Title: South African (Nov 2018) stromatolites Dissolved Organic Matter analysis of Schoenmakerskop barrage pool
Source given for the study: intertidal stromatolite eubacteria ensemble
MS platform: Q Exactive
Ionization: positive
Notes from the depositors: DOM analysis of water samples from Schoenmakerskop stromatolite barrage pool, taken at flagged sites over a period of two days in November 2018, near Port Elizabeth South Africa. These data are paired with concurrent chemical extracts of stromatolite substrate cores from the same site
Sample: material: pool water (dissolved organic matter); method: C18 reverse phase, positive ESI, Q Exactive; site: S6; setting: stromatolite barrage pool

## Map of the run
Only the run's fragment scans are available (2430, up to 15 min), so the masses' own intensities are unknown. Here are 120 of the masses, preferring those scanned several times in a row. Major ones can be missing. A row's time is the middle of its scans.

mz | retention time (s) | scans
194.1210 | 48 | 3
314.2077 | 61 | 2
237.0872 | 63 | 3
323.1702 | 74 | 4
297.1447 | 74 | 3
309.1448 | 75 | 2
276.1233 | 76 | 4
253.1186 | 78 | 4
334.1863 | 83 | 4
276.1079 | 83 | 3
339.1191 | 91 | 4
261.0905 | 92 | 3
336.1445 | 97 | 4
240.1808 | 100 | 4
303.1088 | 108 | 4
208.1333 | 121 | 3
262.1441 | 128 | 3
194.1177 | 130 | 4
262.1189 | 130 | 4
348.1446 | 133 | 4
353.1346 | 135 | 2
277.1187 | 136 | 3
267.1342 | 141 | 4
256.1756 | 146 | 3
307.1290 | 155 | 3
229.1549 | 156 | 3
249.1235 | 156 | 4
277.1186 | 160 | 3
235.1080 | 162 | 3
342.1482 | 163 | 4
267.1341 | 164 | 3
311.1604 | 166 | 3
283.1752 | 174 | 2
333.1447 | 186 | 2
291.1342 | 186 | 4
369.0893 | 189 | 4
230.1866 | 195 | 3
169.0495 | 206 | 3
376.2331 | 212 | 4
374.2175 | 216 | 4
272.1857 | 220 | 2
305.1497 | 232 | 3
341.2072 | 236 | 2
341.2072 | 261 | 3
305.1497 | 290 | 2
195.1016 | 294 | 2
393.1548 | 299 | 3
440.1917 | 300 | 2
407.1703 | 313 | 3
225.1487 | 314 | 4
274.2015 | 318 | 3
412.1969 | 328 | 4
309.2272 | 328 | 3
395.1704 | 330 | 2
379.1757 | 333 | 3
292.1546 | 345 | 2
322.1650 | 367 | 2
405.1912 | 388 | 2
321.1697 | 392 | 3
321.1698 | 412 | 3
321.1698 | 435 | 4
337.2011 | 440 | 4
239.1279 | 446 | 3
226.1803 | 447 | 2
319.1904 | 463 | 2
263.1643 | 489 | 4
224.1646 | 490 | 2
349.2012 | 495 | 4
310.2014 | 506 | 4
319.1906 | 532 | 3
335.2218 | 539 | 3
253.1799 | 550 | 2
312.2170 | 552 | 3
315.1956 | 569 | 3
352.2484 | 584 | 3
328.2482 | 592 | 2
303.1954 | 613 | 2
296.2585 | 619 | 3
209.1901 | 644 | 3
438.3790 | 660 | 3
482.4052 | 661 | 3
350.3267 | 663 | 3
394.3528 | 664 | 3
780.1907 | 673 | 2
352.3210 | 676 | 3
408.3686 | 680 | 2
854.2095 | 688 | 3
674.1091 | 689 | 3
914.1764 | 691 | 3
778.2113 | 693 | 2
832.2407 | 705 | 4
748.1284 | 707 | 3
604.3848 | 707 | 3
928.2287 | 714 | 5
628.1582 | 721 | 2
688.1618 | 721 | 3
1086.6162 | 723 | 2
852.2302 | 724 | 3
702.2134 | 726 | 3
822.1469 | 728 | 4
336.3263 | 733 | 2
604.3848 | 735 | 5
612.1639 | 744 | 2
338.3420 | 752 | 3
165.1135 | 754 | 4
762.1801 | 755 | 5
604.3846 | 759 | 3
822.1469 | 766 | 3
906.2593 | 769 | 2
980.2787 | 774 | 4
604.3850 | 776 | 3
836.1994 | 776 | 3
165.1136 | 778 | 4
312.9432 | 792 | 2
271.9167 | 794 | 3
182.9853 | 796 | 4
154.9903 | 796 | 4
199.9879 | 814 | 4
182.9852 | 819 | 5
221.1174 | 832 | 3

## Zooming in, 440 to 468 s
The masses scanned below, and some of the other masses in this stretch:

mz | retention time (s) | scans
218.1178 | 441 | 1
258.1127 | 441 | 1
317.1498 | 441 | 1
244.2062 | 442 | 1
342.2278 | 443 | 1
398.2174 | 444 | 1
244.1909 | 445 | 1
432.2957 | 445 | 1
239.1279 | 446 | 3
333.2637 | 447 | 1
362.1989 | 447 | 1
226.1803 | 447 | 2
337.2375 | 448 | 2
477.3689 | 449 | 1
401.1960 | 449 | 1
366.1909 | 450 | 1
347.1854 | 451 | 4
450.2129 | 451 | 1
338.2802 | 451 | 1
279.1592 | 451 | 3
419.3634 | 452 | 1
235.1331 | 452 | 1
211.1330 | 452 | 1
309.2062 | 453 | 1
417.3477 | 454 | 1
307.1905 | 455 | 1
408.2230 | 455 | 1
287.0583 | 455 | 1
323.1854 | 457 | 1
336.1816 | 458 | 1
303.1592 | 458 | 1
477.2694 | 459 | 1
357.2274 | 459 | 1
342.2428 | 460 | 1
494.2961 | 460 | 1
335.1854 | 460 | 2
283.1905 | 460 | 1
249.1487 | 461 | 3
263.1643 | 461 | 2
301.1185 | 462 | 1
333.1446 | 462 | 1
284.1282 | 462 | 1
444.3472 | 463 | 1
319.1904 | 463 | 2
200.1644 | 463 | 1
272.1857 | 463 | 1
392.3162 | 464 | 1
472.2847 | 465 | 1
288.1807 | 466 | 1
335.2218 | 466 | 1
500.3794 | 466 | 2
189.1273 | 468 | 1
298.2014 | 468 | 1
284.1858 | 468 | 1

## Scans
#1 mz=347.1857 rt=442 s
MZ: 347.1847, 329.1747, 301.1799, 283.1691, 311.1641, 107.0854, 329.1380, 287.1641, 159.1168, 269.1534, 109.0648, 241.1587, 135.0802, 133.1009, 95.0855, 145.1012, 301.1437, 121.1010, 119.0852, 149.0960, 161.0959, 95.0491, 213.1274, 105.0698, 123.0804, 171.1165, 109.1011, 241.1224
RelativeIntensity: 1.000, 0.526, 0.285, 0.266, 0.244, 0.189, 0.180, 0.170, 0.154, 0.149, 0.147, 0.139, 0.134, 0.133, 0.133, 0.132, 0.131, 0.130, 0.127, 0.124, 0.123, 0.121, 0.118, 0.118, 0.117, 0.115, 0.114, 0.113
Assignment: Ion formula C20H27O5+; adduct and structure open.
Peaks:
95.0491 C6H7O+
95.0855 C7H11+
105.0698 C8H9+
107.0854 C8H11+
109.0648 C7H9O+
109.1011 C8H13+
119.0852 C9H11+
133.1009 C10H13+
135.0802 C9H11O+
145.1012 C11H13+
149.0960 C10H13O+
159.1168 C12H15+
161.0959 C11H13O+
171.1165 C13H15+
213.1274 C15H17O+
241.1224 C16H17O2+
241.1587 C17H21O+
269.1534 C18H21O2+
283.1691 C19H23O2+
287.1641 C18H23O3+
301.1437 C18H21O4+
301.1799 C19H25O3+
311.1641 C20H23O3+
329.1747 C20H25O4+
347.1847 C20H27O5+ precursor

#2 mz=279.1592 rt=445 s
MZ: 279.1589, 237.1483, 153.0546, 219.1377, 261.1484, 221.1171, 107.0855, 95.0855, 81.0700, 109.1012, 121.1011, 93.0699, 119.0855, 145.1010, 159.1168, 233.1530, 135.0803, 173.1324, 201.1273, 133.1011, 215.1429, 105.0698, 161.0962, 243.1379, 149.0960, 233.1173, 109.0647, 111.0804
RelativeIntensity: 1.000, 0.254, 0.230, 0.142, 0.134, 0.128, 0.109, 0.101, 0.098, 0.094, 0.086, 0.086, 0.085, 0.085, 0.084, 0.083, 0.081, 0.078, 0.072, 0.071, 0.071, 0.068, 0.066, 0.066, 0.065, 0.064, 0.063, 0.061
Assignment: Ion formula C16H23O4+; adduct and structure open.
Peaks:
81.0700 C6H9+
93.0699 C7H9+
95.0855 C7H11+
105.0698 C8H9+
107.0855 C8H11+
109.0647 C7H9O+
109.1012 C8H13+
111.0804 C7H11O+
119.0855 C9H11+
133.1011 C10H13+
135.0803 C9H11O+
145.1010 C11H13+
149.0960 C10H13O+
153.0546 C8H9O3+
159.1168 C12H15+
161.0962 C11H13O+
173.1324 C13H17+
201.1273 C14H17O+
215.1429 C15H19O+
219.1377 C14H19O2+
221.1171 C13H17O3+
233.1173 C14H17O3+
233.1530 C15H21O2+
237.1483 C14H21O3+
243.1379 C16H19O2+
261.1484 C16H21O3+
279.1589 C16H23O4+ precursor

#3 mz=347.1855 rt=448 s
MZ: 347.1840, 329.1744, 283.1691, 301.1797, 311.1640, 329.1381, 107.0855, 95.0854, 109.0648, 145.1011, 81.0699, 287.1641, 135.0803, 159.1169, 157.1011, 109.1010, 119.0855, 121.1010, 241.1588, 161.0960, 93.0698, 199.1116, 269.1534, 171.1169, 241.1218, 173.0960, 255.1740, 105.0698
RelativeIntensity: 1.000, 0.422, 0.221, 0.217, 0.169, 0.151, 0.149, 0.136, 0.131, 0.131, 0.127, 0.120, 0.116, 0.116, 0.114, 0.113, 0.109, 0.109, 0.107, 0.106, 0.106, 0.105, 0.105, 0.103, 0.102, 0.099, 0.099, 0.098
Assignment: Ion formula C20H27O5+; adduct and structure open.
Peaks:
81.0699 C6H9+
93.0698 C7H9+
95.0854 C7H11+
105.0698 C8H9+
107.0855 C8H11+
109.0648 C7H9O+
109.1010 C8H13+
119.0855 C9H11+
135.0803 C9H11O+
145.1011 C11H13+
157.1011 C12H13+
159.1169 C12H15+
161.0960 C11H13O+
171.1169 C13H15+
173.0960 C12H13O+
199.1116 C14H15O+
241.1218 C16H17O2+
241.1588 C17H21O+
255.1740 C18H23O+
269.1534 C18H21O2+
283.1691 C19H23O2+
287.1641 C18H23O3+
301.1797 C19H25O3+
311.1640 C20H23O3+
329.1744 C20H25O4+
347.1840 C20H27O5+ precursor

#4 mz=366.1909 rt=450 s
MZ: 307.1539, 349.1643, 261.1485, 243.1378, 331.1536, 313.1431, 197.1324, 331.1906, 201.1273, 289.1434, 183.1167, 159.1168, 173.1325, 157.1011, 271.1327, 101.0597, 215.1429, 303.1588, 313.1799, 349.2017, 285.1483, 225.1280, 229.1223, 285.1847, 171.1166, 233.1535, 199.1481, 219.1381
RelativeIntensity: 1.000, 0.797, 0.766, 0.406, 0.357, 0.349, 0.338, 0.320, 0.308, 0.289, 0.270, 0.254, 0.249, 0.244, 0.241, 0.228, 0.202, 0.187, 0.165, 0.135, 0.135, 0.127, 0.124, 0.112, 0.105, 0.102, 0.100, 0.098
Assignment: Likely formula C19H24O6 ([M+NH4]+, ion C19H28NO6+).
Peaks:
101.0597 C5H9O2+
157.1011 C12H13+
159.1168 C12H15+
171.1166 C13H15+
173.1325 C13H17+
183.1167 C14H15+
197.1324 C15H17+
199.1481 C15H19+
201.1273 C14H17O+
215.1429 C15H19O+
219.1381 C14H19O2+
225.1280 C16H17O+
229.1223 C15H17O2+
233.1535 C15H21O2+
243.1378 C16H19O2+
261.1485 C16H21O3+
271.1327 C17H19O3+
285.1483 C18H21O3+
289.1434 C17H21O4+
303.1588 C18H23O4+
307.1539 C17H23O5+
313.1431 C19H21O4+
331.1536 C19H23O5+
349.1643 C19H25O6+

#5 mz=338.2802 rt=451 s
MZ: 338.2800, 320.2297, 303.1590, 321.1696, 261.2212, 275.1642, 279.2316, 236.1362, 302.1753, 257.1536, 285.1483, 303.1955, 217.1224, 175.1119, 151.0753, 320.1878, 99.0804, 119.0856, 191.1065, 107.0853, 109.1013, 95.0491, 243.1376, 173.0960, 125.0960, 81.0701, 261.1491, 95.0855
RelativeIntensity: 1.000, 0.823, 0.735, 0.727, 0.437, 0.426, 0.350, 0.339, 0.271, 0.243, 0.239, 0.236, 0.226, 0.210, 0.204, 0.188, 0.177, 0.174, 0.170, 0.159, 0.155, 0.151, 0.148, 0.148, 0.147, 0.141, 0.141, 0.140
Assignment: By mass alone: 151.0753 C9H11O2+, 125.0960 C8H13O+, 119.0856 C9H11+, 109.1013 C8H13+, 107.0853 C8H11+, 99.0804 C6H11O+, 95.0855 C7H11+, 95.0491 C6H7O+, 81.0701 C6H9+. Formula: undetermined. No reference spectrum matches.

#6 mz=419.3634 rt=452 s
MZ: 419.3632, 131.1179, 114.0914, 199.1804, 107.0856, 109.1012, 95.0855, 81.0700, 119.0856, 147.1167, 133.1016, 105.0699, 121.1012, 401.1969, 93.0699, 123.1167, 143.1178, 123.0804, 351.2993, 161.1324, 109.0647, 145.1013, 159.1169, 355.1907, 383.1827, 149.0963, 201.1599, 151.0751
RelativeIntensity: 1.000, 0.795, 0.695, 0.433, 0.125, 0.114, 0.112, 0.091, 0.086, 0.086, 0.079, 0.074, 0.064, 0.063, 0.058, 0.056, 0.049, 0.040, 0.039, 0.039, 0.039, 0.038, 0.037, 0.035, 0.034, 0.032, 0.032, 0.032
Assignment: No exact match. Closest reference: a known compound, CC(=O)NCCCCNC(C)C1CCC2C3CCC4CC(O)CCC4(C)C3CCC12C ([M+H]+ 433.3789), shifted by -14.0157 (-CH2). Ion C26H47N2O2+, neutral C26H46N2O2. The link is tentative.
Peaks:
81.0700 C6H9+
93.0699 C7H9+
95.0855 C7H11+
105.0699 C8H9+
107.0856 C8H11+
109.1012 C8H13+
114.0914 C6H12NO+
119.0856 C9H11+
123.1167 C9H15+
131.1179 C6H15N2O+
133.1016 C10H13+
145.1013 C11H13+
147.1167 C11H15+
159.1169 C12H15+
161.1324 C12H17+
201.1599 C10H21N2O2+
419.3632 C26H47N2O2+ precursor

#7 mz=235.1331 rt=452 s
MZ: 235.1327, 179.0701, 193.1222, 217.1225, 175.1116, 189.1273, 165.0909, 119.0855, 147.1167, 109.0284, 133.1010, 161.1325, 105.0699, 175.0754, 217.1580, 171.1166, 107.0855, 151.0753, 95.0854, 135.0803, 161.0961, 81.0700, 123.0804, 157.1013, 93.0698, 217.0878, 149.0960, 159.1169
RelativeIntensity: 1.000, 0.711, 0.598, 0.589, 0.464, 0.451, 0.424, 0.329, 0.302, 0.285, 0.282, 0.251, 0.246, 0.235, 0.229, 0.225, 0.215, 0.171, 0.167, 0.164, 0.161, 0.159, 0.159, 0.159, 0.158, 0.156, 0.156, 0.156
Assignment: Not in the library, but it fragments like Terrecyclic Acid (C=C1C(=O)CC2C3CCC(C(=O)O)C12CC3(C)C) offset by -14.0157 = -CH2. So [M+H]+ of C14H18O3. The scaffold is a hypothesis.
Peaks:
81.0700 C6H9+
93.0698 C7H9+
95.0854 C7H11+
105.0699 C8H9+
107.0855 C8H11+
119.0855 C9H11+
133.1010 C10H13+
147.1167 C11H15+
151.0753 C9H11O2+
157.1013 C12H13+
159.1169 C12H15+
161.0961 C11H13O+
161.1325 C12H17+
165.0909 C10H13O2+
171.1166 C13H15+
175.0754 C11H11O2+
175.1116 C12H15O+
179.0701 C10H11O3+
189.1273 C13H17O+
193.1222 C12H17O2+
217.1225 C14H17O2+
235.1327 C14H19O3+ precursor

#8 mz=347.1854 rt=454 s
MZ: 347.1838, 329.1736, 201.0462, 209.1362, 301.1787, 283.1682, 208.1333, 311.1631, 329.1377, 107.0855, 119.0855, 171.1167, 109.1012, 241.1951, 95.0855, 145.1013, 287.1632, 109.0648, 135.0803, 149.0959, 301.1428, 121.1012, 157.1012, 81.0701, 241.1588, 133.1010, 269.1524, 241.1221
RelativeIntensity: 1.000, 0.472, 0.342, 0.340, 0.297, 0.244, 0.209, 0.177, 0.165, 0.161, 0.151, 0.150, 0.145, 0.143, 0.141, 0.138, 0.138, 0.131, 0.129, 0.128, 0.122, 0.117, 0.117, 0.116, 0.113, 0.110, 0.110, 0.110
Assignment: Ion formula C20H27O5+; adduct and structure open.
Peaks:
81.0701 C6H9+
95.0855 C7H11+
107.0855 C8H11+
109.0648 C7H9O+
109.1012 C8H13+
119.0855 C9H11+
133.1010 C10H13+
135.0803 C9H11O+
145.1013 C11H13+
149.0959 C10H13O+
157.1012 C12H13+
171.1167 C13H15+
241.1221 C16H17O2+
241.1588 C17H21O+
241.1951 C18H25+
283.1682 C19H23O2+
287.1632 C18H23O3+
301.1428 C18H21O4+
301.1787 C19H25O3+
311.1631 C20H23O3+
347.1838 C20H27O5+ precursor

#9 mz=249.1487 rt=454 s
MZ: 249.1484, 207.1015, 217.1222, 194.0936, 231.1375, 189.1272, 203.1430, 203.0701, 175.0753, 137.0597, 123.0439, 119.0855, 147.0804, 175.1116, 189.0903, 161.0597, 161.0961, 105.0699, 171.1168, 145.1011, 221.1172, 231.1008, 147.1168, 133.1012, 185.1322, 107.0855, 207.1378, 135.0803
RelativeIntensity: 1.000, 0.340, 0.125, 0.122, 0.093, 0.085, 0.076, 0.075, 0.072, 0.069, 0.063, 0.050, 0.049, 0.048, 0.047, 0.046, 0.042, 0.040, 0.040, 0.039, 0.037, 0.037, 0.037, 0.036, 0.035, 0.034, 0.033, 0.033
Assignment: Ion formula C15H21O3+; adduct and structure open.
Peaks:
105.0699 C8H9+
107.0855 C8H11+
119.0855 C9H11+
123.0439 C7H7O2+
133.1012 C10H13+
135.0803 C9H11O+
137.0597 C8H9O2+
145.1011 C11H13+
147.0804 C10H11O+
147.1168 C11H15+
161.0597 C10H9O2+
161.0961 C11H13O+
171.1168 C13H15+
175.0753 C11H11O2+
175.1116 C12H15O+
185.1322 C14H17+
189.0903 C12H13O2+
189.1272 C13H17O+
194.0936 C11H14O3+•
203.1430 C14H19O+
207.1015 C12H15O3+
207.1378 C13H19O2+
217.1222 C14H17O2+
221.1172 C13H17O3+
231.1375 C15H19O2+
249.1484 C15H21O3+ precursor

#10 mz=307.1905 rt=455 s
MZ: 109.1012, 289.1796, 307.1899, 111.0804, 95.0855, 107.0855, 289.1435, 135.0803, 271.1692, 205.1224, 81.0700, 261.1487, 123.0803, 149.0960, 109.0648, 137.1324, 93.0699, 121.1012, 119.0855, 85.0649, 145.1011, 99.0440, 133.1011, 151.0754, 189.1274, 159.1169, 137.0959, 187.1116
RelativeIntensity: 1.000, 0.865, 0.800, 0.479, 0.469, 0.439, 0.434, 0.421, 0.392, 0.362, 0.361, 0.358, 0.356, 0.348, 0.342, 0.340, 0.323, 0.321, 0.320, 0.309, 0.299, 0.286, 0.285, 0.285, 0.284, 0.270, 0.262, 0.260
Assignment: Ion formula C18H27O4+; adduct and structure open.
Peaks:
81.0700 C6H9+
85.0649 C5H9O+
93.0699 C7H9+
95.0855 C7H11+
99.0440 C5H7O2+
107.0855 C8H11+
109.0648 C7H9O+
109.1012 C8H13+
111.0804 C7H11O+
119.0855 C9H11+
133.1011 C10H13+
135.0803 C9H11O+
137.0959 C9H13O+
137.1324 C10H17+
145.1011 C11H13+
149.0960 C10H13O+
151.0754 C9H11O2+
159.1169 C12H15+
187.1116 C13H15O+
189.1274 C13H17O+
205.1224 C13H17O2+
261.1487 C16H21O3+
271.1692 C18H23O2+
289.1796 C18H25O3+
307.1899 C18H27O4+ precursor

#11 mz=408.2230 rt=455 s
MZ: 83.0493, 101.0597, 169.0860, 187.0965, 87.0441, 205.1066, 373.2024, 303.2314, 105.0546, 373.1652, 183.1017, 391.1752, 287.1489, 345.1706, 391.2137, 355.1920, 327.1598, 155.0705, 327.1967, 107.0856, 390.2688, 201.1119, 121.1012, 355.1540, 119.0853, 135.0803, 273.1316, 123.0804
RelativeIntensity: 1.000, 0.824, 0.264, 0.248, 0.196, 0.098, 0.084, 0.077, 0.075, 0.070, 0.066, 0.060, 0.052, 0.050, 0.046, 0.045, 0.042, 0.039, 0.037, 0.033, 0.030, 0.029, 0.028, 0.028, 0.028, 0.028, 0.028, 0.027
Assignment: Likely formula C18H30O9 ([M+NH4]+, ion C18H34NO9+). Likely class: Carboxylic acids and derivatives.
Peaks:
83.0493 C5H7O+
87.0441 C4H7O2+
101.0597 C5H9O2+
105.0546 C4H9O3+
169.0860 C9H13O3+
183.1017 C10H15O3+
187.0965 C9H15O4+
205.1066 C9H17O5+
287.1489 C14H23O6+

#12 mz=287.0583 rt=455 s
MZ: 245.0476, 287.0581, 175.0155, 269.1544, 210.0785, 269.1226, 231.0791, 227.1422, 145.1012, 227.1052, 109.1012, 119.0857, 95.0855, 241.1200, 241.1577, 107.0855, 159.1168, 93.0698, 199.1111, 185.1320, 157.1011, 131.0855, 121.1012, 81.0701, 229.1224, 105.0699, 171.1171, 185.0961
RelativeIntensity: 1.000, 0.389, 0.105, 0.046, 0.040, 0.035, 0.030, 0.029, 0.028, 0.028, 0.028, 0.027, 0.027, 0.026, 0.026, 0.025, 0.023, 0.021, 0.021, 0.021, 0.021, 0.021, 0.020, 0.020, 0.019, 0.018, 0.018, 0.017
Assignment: Ion formula C15H12ClN2O2+; adduct and structure open.
Peaks:
245.0476 C13H10ClN2O+
287.0581 C15H12ClN2O2+ precursor

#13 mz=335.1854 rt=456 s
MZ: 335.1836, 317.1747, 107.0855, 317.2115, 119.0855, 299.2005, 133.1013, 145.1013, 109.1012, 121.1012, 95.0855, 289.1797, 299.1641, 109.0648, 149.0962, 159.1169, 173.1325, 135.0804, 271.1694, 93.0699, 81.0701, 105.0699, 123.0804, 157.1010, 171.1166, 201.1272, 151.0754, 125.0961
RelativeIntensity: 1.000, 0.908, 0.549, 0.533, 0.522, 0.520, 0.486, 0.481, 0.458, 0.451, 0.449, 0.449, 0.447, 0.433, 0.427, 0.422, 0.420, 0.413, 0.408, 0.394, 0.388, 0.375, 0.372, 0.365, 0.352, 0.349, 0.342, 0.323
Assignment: Ion formula C19H27O5+; adduct and structure open.
Peaks:
81.0701 C6H9+
93.0699 C7H9+
95.0855 C7H11+
105.0699 C8H9+
107.0855 C8H11+
109.0648 C7H9O+
109.1012 C8H13+
119.0855 C9H11+
125.0961 C8H13O+
133.1013 C10H13+
135.0804 C9H11O+
145.1013 C11H13+
149.0962 C10H13O+
151.0754 C9H11O2+
157.1010 C12H13+
159.1169 C12H15+
171.1166 C13H15+
173.1325 C13H17+
201.1272 C14H17O+
271.1694 C18H23O2+
289.1797 C18H25O3+
299.1641 C19H23O3+
317.1747 C19H25O4+
335.1836 C19H27O5+ precursor

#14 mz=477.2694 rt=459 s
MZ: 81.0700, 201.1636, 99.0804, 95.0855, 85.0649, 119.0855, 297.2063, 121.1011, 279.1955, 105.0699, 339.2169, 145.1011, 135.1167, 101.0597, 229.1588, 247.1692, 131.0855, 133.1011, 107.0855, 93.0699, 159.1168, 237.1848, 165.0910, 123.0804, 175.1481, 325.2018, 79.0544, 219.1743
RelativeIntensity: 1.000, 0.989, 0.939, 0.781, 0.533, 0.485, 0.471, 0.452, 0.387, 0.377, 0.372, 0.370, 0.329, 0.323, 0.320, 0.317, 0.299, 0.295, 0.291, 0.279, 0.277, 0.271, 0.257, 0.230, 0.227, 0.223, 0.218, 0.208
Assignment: Likely formula C23H40O10 ([M+H]+, ion C23H41O10+).
Peaks:
79.0544 C6H7+
81.0700 C6H9+
85.0649 C5H9O+
93.0699 C7H9+
95.0855 C7H11+
99.0804 C6H11O+
101.0597 C5H9O2+
105.0699 C8H9+
107.0855 C8H11+
119.0855 C9H11+
131.0855 C10H11+
133.1011 C10H13+
135.1167 C10H15+
145.1011 C11H13+
159.1168 C12H15+
165.0910 C10H13O2+
175.1481 C13H19+
201.1636 C15H21+
219.1743 C15H23O+
229.1588 C16H21O+
237.1848 C15H25O2+
247.1692 C16H23O2+
279.1955 C17H27O3+
297.2063 C17H29O4+
339.2169 C19H31O5+

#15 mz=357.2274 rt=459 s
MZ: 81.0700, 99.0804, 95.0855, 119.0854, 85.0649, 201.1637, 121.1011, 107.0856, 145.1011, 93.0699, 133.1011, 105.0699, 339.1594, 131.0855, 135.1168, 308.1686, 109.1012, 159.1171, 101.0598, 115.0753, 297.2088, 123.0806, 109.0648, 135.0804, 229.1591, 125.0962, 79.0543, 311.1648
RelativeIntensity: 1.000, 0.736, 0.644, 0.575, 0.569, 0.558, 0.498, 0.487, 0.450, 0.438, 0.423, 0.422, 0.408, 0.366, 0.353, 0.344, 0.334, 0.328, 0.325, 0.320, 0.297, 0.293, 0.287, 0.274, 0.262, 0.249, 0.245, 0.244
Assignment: Ion formula C19H33O6+; adduct and structure open.
Peaks:
79.0543 C6H7+
81.0700 C6H9+
85.0649 C5H9O+
93.0699 C7H9+
95.0855 C7H11+
99.0804 C6H11O+
101.0598 C5H9O2+
105.0699 C8H9+
107.0856 C8H11+
109.0648 C7H9O+
109.1012 C8H13+
115.0753 C6H11O2+
119.0854 C9H11+
125.0962 C8H13O+
131.0855 C10H11+
133.1011 C10H13+
135.0804 C9H11O+
135.1168 C10H15+
145.1011 C11H13+
159.1171 C12H15+
229.1591 C16H21O+

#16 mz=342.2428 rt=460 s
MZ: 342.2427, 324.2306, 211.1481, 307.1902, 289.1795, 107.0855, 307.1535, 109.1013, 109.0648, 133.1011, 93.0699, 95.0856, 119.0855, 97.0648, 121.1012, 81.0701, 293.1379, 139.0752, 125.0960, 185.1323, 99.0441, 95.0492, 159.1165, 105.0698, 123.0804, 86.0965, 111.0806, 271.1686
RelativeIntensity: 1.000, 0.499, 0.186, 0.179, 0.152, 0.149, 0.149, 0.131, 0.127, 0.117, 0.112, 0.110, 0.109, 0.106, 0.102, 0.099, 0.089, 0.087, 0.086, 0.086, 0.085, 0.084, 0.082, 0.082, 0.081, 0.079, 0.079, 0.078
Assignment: Ion formula C22H32NO2+; adduct and structure open.
Peaks:
81.0701 C6H9+
86.0965 C5H12N+
93.0699 C7H9+
95.0492 C6H7O+
95.0856 C7H11+
97.0648 C6H9O+
99.0441 C5H7O2+
105.0698 C8H9+
107.0855 C8H11+
109.0648 C7H9O+
109.1013 C8H13+
111.0806 C7H11O+
119.0855 C9H11+
125.0960 C8H13O+
133.1011 C10H13+
139.0752 C8H11O2+
159.1165 C12H15+
185.1323 C14H17+
211.1481 C16H19+
271.1686 C18H23O2+
342.2427 C22H32NO2+ precursor

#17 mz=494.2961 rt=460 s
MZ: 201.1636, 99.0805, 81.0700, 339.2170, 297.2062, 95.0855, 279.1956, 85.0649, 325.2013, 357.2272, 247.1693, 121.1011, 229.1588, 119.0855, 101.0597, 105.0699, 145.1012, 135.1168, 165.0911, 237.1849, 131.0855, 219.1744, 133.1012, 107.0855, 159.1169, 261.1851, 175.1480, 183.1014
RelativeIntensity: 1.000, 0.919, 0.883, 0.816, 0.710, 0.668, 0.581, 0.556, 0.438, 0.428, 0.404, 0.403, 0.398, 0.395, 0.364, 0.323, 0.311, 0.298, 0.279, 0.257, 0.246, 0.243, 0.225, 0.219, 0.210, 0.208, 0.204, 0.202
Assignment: Appears at about the same time as scan 14, and together they fit one molecule, C23H40O10, as [M+H]+ there and [M+NH4]+ here. So this ion is probably C23H44NO10+.
Peaks:
81.0700 C6H9+
85.0649 C5H9O+
95.0855 C7H11+
99.0805 C6H11O+
101.0597 C5H9O2+
105.0699 C8H9+
107.0855 C8H11+
119.0855 C9H11+
131.0855 C10H11+
133.1012 C10H13+
135.1168 C10H15+
145.1012 C11H13+
159.1169 C12H15+
165.0911 C10H13O2+
175.1480 C13H19+
183.1014 C10H15O3+
201.1636 C15H21+
219.1744 C15H23O+
229.1588 C16H21O+
237.1849 C15H25O2+
247.1693 C16H23O2+
261.1851 C17H25O2+
297.2062 C17H29O4+
357.2272 C19H33O6+

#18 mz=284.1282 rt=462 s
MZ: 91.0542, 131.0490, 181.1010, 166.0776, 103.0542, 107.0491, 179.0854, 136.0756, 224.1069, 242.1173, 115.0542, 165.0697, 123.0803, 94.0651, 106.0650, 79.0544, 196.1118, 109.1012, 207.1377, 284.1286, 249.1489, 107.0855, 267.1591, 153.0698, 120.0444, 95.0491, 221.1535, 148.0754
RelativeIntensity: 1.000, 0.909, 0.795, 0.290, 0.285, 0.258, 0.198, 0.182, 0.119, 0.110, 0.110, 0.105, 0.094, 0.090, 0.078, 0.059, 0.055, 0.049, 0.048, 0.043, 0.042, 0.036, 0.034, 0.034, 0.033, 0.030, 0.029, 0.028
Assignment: Likely formula C17H17NO3 ([M+H]+, ion C17H18NO3+).
Peaks:
79.0544 C6H7+
91.0542 C7H7+
94.0651 C6H8N+
103.0542 C8H7+
106.0650 C7H8N+
107.0491 C7H7O+
109.1012 C8H13+
115.0542 C9H7+
131.0490 C9H7O+
136.0756 C8H10NO+
165.0697 C13H9+
166.0776 C13H10+•
179.0854 C14H11+
181.1010 C14H13+
196.1118 C14H14N+
224.1069 C15H14NO+
242.1173 C15H16NO2+
284.1286 C17H18NO3+ precursor

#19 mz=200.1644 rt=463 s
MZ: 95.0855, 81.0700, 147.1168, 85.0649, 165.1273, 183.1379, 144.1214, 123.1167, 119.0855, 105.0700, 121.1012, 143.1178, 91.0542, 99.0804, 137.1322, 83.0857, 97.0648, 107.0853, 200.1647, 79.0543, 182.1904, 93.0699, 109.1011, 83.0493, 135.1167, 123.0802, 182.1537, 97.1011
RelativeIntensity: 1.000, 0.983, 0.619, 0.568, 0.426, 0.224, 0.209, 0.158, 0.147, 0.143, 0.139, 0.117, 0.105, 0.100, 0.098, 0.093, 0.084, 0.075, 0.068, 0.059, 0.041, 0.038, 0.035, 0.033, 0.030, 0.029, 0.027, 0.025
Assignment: Ion formula C11H22NO2+; adduct and structure open.
Peaks:
79.0543 C6H7+
81.0700 C6H9+
83.0857 C6H11+
85.0649 C5H9O+
91.0542 C7H7+
95.0855 C7H11+
97.0648 C6H9O+
99.0804 C6H11O+
105.0700 C8H9+
107.0853 C8H11+
119.0855 C9H11+
123.1167 C9H15+
137.1322 C10H17+
147.1168 C11H15+
165.1273 C11H17O+
183.1379 C11H19O2+
200.1647 C11H22NO2+ precursor

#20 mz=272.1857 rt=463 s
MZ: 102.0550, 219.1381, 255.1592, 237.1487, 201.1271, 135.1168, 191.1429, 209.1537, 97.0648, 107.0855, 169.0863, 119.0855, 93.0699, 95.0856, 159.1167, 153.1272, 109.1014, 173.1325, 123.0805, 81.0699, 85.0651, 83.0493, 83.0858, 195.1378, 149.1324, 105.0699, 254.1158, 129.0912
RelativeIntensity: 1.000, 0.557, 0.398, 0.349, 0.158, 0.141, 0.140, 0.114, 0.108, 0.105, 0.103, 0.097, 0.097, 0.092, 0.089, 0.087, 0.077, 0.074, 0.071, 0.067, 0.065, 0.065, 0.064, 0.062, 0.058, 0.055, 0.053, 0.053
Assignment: Ion formula C14H26NO4+; adduct and structure open.
Peaks:
81.0699 C6H9+
83.0493 C5H7O+
83.0858 C6H11+
85.0651 C5H9O+
93.0699 C7H9+
95.0856 C7H11+
97.0648 C6H9O+
105.0699 C8H9+
107.0855 C8H11+
109.1014 C8H13+
119.0855 C9H11+
129.0912 C7H13O2+
135.1168 C10H15+
149.1324 C11H17+
153.1272 C10H17O+
159.1167 C12H15+
169.0863 C9H13O3+
173.1325 C13H17+
191.1429 C13H19O+
195.1378 C12H19O2+
201.1271 C14H17O+
209.1537 C13H21O2+
219.1381 C14H19O2+
237.1487 C14H21O3+
255.1592 C14H23O4+

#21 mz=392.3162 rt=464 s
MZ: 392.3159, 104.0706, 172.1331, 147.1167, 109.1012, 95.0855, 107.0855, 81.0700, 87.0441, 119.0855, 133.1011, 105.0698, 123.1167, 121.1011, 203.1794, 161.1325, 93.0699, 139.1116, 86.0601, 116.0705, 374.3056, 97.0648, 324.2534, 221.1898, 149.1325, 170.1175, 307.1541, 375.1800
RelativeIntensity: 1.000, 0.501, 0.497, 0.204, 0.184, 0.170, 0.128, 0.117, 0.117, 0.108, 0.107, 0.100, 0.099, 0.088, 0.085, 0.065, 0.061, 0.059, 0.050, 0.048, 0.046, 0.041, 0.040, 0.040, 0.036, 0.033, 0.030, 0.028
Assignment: Ion formula C24H42NO3+; adduct and structure open.
Peaks:
81.0700 C6H9+
86.0601 C4H8NO+
87.0441 C4H7O2+
93.0699 C7H9+
95.0855 C7H11+
97.0648 C6H9O+
104.0706 C4H10NO2+
105.0698 C8H9+
107.0855 C8H11+
109.1012 C8H13+
116.0705 C5H10NO2+
119.0855 C9H11+
123.1167 C9H15+
133.1011 C10H13+
139.1116 C9H15O+
147.1167 C11H15+
149.1325 C11H17+
161.1325 C12H17+
170.1175 C9H16NO2+
172.1331 C9H18NO2+
203.1794 C15H23+
221.1898 C15H25O+
324.2534 C19H34NO3+
374.3056 C24H40NO2+
392.3159 C24H42NO3+ precursor

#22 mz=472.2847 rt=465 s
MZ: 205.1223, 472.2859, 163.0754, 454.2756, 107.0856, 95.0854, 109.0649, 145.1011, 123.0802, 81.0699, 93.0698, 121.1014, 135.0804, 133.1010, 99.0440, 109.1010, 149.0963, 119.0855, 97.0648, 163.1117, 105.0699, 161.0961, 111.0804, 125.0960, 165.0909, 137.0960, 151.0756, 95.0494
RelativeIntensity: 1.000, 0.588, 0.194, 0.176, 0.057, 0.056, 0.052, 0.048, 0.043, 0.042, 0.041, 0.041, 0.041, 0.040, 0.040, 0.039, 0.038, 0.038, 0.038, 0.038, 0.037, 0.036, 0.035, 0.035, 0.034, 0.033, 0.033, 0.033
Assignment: Ion formula C31H38NO3+; adduct and structure open. Likely class: Benzene and substituted derivatives.
Peaks:
81.0699 C6H9+
93.0698 C7H9+
95.0854 C7H11+
107.0856 C8H11+
109.0649 C7H9O+
133.1010 C10H13+
135.0804 C9H11O+
145.1011 C11H13+
163.0754 C10H11O2+
205.1223 C13H17O2+
472.2859 C31H38NO3+ precursor

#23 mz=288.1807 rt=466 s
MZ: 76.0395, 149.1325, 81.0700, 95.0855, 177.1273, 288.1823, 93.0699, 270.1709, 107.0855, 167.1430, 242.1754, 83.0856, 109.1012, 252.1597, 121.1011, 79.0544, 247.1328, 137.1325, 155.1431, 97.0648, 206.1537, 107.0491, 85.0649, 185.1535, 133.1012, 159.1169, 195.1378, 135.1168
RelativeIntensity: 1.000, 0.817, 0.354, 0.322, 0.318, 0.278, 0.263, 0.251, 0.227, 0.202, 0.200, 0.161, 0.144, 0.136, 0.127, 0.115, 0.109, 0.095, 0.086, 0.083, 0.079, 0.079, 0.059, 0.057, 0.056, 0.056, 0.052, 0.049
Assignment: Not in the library, but it fragments like 3-hydroxyundecanoyl glycine (CCCCCCCCC(O)CC(=O)NCC(=O)O) offset by +27.9949 = +CO. Likely C14H25NO5, observed as [M+H]+. The formula is firmer than the structure.
Peaks:
76.0395 C2H6NO2+
79.0544 C6H7+
81.0700 C6H9+
83.0856 C6H11+
85.0649 C5H9O+
93.0699 C7H9+
95.0855 C7H11+
97.0648 C6H9O+
107.0491 C7H7O+
107.0855 C8H11+
109.1012 C8H13+
149.1325 C11H17+
167.1430 C11H19O+
177.1273 C12H17O+
195.1378 C12H19O2+
242.1754 C13H24NO3+
270.1709 C14H24NO4+
288.1823 C14H26NO5+ precursor

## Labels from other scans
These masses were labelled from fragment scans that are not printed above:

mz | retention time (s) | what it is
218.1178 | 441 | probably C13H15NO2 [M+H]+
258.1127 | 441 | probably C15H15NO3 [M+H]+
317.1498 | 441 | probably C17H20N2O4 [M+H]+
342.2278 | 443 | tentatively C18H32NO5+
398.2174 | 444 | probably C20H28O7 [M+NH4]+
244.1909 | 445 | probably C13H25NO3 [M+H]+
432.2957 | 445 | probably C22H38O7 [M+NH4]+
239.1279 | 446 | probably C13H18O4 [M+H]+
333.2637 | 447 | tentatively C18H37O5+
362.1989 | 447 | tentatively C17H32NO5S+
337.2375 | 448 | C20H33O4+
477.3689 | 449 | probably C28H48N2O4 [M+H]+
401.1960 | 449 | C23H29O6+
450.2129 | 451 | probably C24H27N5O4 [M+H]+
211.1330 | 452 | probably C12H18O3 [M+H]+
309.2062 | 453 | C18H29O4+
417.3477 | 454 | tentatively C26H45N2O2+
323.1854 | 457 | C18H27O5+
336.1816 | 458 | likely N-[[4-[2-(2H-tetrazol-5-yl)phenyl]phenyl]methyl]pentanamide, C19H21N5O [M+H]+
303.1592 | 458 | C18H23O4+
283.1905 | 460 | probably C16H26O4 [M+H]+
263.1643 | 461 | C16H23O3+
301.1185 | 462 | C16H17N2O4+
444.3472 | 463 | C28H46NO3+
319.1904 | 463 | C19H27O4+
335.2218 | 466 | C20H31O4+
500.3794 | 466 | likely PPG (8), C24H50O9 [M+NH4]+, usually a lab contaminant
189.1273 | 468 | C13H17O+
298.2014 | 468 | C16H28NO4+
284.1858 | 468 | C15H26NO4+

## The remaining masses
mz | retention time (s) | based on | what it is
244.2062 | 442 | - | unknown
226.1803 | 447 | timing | probably [M+H-H2O]+ of the molecule that gives 244.1909 (C13H25NO3)
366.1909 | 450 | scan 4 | probably C19H24O6 [M+NH4]+
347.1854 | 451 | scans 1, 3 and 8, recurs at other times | C20H27O5+ (perhaps background, or a peak's tail)
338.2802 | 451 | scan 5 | unknown
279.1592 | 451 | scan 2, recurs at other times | C16H23O4+ (perhaps background, or a peak's tail)
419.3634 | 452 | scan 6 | probably C26H46N2O2 [M+H]+
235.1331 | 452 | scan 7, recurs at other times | probably C14H18O3 [M+H]+ (perhaps background, or a peak's tail)
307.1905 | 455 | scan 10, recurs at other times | C18H27O4+ (perhaps background, or a peak's tail)
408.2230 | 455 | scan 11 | probably C18H30O9 [M+NH4]+
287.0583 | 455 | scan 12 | C15H12ClN2O2+
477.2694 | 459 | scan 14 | probably C23H40O10 [M+H]+
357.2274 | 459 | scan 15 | C19H33O6+
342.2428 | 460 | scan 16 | C22H32NO2+
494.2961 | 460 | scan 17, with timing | probably [M+NH4]+ of the molecule that gives 477.2694 (C23H40O10)
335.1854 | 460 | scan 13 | C19H27O5+
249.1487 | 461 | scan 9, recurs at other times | C15H21O3+ (perhaps background, or a peak's tail)
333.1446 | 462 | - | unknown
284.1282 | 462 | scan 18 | probably C17H17NO3 [M+H]+
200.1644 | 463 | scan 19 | C11H22NO2+
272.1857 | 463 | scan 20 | C14H26NO4+
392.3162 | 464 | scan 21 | C24H42NO3+
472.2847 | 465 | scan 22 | C31H38NO3+
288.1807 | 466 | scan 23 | probably C14H25NO5 [M+H]+

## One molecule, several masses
- At 445 s, 2 masses probably come from one molecule, C13H25NO3: 244.1909 [M+H]+ and 226.1803 [M+H-H2O]+.
- At 459 s, 2 masses probably come from one molecule, C23H40O10: 477.2694 [M+H]+ and 494.2961 [M+NH4]+.